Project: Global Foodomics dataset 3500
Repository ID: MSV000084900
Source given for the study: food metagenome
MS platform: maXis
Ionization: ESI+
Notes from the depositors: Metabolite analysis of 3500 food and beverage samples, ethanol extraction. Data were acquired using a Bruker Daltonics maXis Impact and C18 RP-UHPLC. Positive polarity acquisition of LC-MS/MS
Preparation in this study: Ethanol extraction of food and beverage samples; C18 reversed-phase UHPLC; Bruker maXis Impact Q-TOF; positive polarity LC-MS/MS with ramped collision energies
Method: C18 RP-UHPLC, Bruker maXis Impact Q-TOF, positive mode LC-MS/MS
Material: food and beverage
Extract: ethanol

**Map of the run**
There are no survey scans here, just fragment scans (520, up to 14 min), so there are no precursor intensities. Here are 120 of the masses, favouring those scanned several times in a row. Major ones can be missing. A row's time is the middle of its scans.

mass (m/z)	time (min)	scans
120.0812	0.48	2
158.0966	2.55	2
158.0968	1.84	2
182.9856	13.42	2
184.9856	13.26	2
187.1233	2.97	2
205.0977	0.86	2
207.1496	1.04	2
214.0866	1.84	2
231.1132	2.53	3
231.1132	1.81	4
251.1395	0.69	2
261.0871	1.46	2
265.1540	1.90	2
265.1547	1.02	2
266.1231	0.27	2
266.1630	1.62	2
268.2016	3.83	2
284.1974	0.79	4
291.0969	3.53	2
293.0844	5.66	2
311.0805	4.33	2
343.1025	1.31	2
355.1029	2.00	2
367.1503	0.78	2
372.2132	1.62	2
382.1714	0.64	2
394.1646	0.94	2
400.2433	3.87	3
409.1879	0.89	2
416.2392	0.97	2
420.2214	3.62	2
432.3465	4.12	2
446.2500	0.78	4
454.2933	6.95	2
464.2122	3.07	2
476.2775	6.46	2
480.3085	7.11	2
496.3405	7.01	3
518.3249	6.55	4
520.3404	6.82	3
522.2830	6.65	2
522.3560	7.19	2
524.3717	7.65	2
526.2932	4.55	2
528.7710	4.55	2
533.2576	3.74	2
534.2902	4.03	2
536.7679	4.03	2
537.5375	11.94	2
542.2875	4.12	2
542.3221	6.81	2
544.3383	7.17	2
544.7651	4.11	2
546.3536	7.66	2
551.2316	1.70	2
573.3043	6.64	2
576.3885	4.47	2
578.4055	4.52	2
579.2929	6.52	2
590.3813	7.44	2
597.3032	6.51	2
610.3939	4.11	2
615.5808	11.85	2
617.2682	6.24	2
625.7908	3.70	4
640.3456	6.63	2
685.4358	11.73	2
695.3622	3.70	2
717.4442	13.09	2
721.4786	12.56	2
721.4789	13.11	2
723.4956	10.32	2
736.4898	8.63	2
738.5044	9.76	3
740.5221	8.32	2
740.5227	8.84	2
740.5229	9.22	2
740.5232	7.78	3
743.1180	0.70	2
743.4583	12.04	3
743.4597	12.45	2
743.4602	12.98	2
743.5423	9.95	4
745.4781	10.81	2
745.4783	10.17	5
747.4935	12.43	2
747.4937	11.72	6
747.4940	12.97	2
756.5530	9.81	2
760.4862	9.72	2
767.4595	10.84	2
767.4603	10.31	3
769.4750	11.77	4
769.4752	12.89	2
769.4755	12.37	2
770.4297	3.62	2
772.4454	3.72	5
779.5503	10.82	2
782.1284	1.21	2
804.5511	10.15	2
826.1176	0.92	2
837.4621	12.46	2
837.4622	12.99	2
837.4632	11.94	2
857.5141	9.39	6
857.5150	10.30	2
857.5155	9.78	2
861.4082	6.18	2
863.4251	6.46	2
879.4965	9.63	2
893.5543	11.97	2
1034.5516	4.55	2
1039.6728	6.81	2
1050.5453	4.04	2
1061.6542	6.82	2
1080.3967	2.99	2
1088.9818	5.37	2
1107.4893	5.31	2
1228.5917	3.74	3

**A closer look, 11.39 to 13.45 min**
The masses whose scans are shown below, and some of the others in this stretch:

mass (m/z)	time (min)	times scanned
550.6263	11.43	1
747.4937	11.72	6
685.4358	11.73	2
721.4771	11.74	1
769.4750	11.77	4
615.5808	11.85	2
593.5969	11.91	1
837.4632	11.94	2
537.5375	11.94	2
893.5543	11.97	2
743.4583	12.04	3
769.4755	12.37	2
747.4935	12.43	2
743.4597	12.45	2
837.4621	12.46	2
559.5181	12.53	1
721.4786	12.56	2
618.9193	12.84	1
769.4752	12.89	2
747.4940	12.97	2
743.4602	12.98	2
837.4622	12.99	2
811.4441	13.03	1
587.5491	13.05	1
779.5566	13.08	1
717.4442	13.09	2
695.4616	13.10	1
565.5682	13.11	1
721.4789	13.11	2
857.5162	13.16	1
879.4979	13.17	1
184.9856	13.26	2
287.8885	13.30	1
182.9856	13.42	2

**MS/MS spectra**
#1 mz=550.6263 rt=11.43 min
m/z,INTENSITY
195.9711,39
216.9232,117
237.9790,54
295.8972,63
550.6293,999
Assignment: Reads as inorganic or metal-containing ion. Confidence 0.65.

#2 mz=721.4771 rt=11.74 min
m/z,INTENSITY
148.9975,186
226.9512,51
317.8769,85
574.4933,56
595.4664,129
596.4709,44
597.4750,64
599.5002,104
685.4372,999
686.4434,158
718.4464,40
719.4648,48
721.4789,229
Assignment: Ion formula probably C39H71NaO8P+. A better scan would help confirm this. Some main peaks are unassigned, so the spectrum may be mixed.

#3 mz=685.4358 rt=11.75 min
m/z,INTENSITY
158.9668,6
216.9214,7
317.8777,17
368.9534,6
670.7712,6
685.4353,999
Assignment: Ion formula probably C42H63NaO4P+. Another ion of the same compound would help confirm this.

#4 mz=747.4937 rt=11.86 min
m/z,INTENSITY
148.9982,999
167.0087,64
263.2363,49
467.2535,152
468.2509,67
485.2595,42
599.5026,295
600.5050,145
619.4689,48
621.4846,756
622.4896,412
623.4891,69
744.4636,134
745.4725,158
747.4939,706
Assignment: [M+Na]+ of C41H73O8P; a weak lead is CCCCCC=CCC=CCCCCCCCC(=O)OCC(COP(=O)(O)OCC)OC(=O)CCCCCCCC=CCC=CCCCCC or something close to it. Confidence 0.52. Class: Glycerophospholipids.
Fragment ions: 747.4939: C41H73NaO8P+ precursor | 467.2535: C23H41NaO6P+ | 263.2363: C16H32NaO+ | 167.0087: C2H9NaO5P+ | 148.9982: C2H7NaO4P+

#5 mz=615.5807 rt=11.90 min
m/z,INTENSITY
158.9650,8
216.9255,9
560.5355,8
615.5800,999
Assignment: Ion formula probably C38H76N2NaO2+. A better scan would help confirm this.

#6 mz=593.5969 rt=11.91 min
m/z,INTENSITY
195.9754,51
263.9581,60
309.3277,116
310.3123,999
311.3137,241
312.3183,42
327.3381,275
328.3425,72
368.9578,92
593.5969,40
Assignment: [M+H]+ of C38H76N2O2; a weak lead is CCCCCCCCCCCCCCCCCC(=O)NCCNC(=O)CCCCCCCCCCCCCCCCC or something close to it. A better scan would help confirm this. Confidence 0.59.
Fragment ions: 593.5969: C38H77N2O2+ precursor | 327.3381: C20H43N2O+ | 310.3123: C20H40NO+ | 309.3277: C20H41N2+

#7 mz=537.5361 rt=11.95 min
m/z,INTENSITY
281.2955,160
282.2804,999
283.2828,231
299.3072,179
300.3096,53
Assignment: [M+H]+ of C34H68N2O2; a weak lead is N-[2-(hexadecanoylamino)ethyl]hexadecanamide, CCCCCCCCCCCCCCCC(=O)NCCNC(=O)CCCCCCCCCCCCCCC or something close to it. Confidence 0.68. Class: Fatty Acyls.
Fragment ions: 299.3072: C18H39N2O+ | 282.2804: C18H36NO+ | 281.2955: C18H37N2+

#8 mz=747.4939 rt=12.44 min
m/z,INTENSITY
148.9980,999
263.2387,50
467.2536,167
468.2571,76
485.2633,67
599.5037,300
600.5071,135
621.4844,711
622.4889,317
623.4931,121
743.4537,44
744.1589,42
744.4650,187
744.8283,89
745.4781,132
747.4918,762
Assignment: [M+Na]+ of C41H73O8P; a weak lead is CCCCCC=CCC=CCCCCCCCC(=O)OCC(COP(=O)(O)OCC)OC(=O)CCCCCCCC=CCC=CCCCCC or something close to it. Confidence 0.52. Class: Glycerophospholipids.
Fragment ions: 747.4918: C41H73NaO8P+ precursor | 485.2633: C23H43NaO7P+ | 467.2536: C23H41NaO6P+ | 263.2387: C18H31O+ | 148.9980: C2H7NaO4P+

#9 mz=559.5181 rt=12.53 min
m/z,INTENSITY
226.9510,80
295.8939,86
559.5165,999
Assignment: Reads as inorganic or metal-containing ion. A better scan would help confirm this. Confidence 0.78.

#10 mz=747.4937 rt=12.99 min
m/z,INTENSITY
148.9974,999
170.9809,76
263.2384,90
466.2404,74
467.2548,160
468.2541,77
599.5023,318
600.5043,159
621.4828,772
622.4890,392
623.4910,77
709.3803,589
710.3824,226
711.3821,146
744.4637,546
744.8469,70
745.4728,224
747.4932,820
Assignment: The ion is C41H73NaO8P+. A better scan would help confirm this.

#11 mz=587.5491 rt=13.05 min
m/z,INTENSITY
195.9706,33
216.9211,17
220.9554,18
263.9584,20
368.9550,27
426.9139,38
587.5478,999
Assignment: Reads as inorganic or metal-containing ion. Confidence 0.80.

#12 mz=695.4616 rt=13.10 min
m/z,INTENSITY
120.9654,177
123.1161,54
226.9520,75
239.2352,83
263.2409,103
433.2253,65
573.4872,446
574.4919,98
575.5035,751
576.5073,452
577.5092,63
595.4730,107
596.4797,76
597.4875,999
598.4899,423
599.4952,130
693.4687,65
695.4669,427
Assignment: Ion C37H69NaO8P+, likely [M+Na]+ of C37H69O8P; structure open. Confidence 0.93.
Fragment ions: 695.4669: C37H69NaO8P+ precursor | 597.4875: C37H66NaO4+ | 575.5035: C35H68NaO4+ | 573.4872: C35H66NaO4+

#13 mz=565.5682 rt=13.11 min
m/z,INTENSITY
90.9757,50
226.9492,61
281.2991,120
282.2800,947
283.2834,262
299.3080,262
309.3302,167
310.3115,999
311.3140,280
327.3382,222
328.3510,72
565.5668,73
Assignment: Ion formula probably C36H73N2O2+. This spectrum alone may not be enough to confirm it. Confidence 0.83.
Fragment ions: 565.5668: C36H73N2O2+ precursor | 327.3382: C20H43N2O+ | 310.3115: C20H40NO+ | 282.2800: C18H36NO+
Possible structures for C36H72N2O2 [M+H]+ (probability): 0.11 N-[2-(hexadecanoylamino)ethyl]octadecanamide, CCCCCCCCCCCCCCCCCC(=O)NCCNC(=O)CCCCCCCCCCCCCCC | 0.05 CCCCCCCCCCCCCCCC(=O)NCCN(CC)C(=O)CCCCCCCCCCCCCCC (in silico) | 0.84 none of these

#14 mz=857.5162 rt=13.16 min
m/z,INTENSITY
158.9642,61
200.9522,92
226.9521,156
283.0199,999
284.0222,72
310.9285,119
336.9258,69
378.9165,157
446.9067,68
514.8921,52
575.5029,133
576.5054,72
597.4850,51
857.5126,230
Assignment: Ion C43H79NaO13P+, likely [M+Na]+ of C43H79O13P; structure open. Confidence 0.92. Class: Glycerophospholipids. A better scan would help confirm this.
Fragment ions: 857.5126: C43H79NaO13P+ precursor | 283.0199: C6H13NaO9P+

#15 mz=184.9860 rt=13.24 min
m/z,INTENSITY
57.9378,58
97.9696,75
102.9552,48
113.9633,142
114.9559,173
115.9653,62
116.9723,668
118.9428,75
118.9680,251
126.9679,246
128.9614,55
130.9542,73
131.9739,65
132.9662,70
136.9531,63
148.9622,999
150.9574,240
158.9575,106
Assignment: Reads as inorganic or metal-containing ion. Confidence 0.80.

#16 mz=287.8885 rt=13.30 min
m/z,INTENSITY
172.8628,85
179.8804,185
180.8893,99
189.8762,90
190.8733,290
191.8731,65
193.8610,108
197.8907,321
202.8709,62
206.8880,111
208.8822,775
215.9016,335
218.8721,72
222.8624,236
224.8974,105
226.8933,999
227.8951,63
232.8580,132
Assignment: Reads as inorganic or metal-containing ion. Confidence 0.80.

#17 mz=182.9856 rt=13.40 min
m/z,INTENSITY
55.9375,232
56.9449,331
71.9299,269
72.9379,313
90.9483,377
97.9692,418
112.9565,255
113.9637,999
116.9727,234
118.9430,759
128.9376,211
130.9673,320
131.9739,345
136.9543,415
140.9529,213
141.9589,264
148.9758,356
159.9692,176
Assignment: Reads as inorganic or metal-containing ion. Confidence 0.80.

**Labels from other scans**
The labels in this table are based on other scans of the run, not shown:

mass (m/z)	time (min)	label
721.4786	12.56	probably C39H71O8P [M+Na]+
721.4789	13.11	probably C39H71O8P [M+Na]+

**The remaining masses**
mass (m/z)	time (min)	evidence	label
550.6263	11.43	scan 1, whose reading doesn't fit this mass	unassigned
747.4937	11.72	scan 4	tentatively CCCCCC=CCC=CCCCCCCCC(=O)OCC(COP(=O)(O)OCC)OC(=O)CCCCCCCC=CCC=CCCCCC or an isomer, C41H73O8P [M+Na]+
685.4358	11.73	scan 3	tentatively C42H63NaO4P+
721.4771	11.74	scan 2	tentatively C39H71NaO8P+ (the spectrum may be mixed)
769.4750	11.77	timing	probably [M+2Na-H]+ of the molecule that gives 747.4937 (C41H73O8P)
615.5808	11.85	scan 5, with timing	probably [M+Na]+ of the molecule that gives 593.5969 (C38H76N2O2), usually a lab contaminant
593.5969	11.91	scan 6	tentatively CCCCCCCCCCCCCCCCCC(=O)NCCNC(=O)CCCCCCCCCCCCCCCCC or an isomer, C38H76N2O2 [M+H]+, usually a lab contaminant
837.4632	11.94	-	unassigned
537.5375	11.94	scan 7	tentatively N-[2-(hexadecanoylamino)ethyl]hexadecanamide or an isomer, C34H68N2O2 [M+H]+, usually a lab contaminant
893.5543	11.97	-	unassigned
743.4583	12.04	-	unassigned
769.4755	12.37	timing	probably [M+2Na-H]+ of the molecule that gives 747.4935 (C41H73O8P)
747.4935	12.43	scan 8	tentatively CCCCCC=CCC=CCCCCCCCC(=O)OCC(COP(=O)(O)OCC)OC(=O)CCCCCCCC=CCC=CCCCCC or an isomer, C41H73O8P [M+Na]+
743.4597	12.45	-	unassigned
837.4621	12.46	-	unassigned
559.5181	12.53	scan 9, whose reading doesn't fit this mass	unassigned
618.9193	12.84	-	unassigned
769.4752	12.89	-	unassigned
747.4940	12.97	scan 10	probably C41H73NaO8P+
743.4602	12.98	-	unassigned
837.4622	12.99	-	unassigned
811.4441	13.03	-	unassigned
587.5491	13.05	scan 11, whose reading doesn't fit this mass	unassigned
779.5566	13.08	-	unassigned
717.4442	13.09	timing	probably [M+2Na-H]+ of the molecule that gives 695.4616 (C37H69O8P)
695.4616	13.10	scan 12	probably C37H69O8P [M+Na]+
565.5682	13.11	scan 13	tentatively C36H73N2O2+
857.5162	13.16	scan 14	probably C43H79O13P [M+Na]+
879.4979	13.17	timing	probably [M+2Na-H]+ of the molecule that gives 857.5162 (C43H79O13P)
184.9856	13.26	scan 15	probably an inorganic or metal-containing ion
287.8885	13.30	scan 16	probably an inorganic or metal-containing ion
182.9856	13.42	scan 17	probably an inorganic or metal-containing ion

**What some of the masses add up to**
- At 11.72 min, 2 masses probably come from one molecule, tentatively CCCCCC=CCC=CCCCCCCCC(=O)OCC(COP(=O)(O)OCC)OC(=O)CCCCCCCC=CCC=CCCCCC or an isomer (C41H73O8P): 747.4937 [M+Na]+ and 769.4750 [M+2Na-H]+.
- At 11.91 min, 2 masses probably come from one molecule, tentatively CCCCCCCCCCCCCCCCCC(=O)NCCNC(=O)CCCCCCCCCCCCCCCCC or an isomer (C38H76N2O2), usually a lab contaminant: 593.5969 [M+H]+ and 615.5808 [M+Na]+.
- At 12.43 min, 2 masses probably come from one molecule, tentatively CCCCCC=CCC=CCCCCCCCC(=O)OCC(COP(=O)(O)OCC)OC(=O)CCCCCCCC=CCC=CCCCCC or an isomer (C41H73O8P): 747.4935 [M+Na]+ and 769.4755 [M+2Na-H]+.
- At 13.10 min, 2 masses probably come from one molecule, C37H69O8P: 695.4616 [M+Na]+ and 717.4442 [M+2Na-H]+.
- At 13.16 min, 2 masses probably come from one molecule, C43H79O13P: 857.5162 [M+Na]+ and 879.4979 [M+2Na-H]+.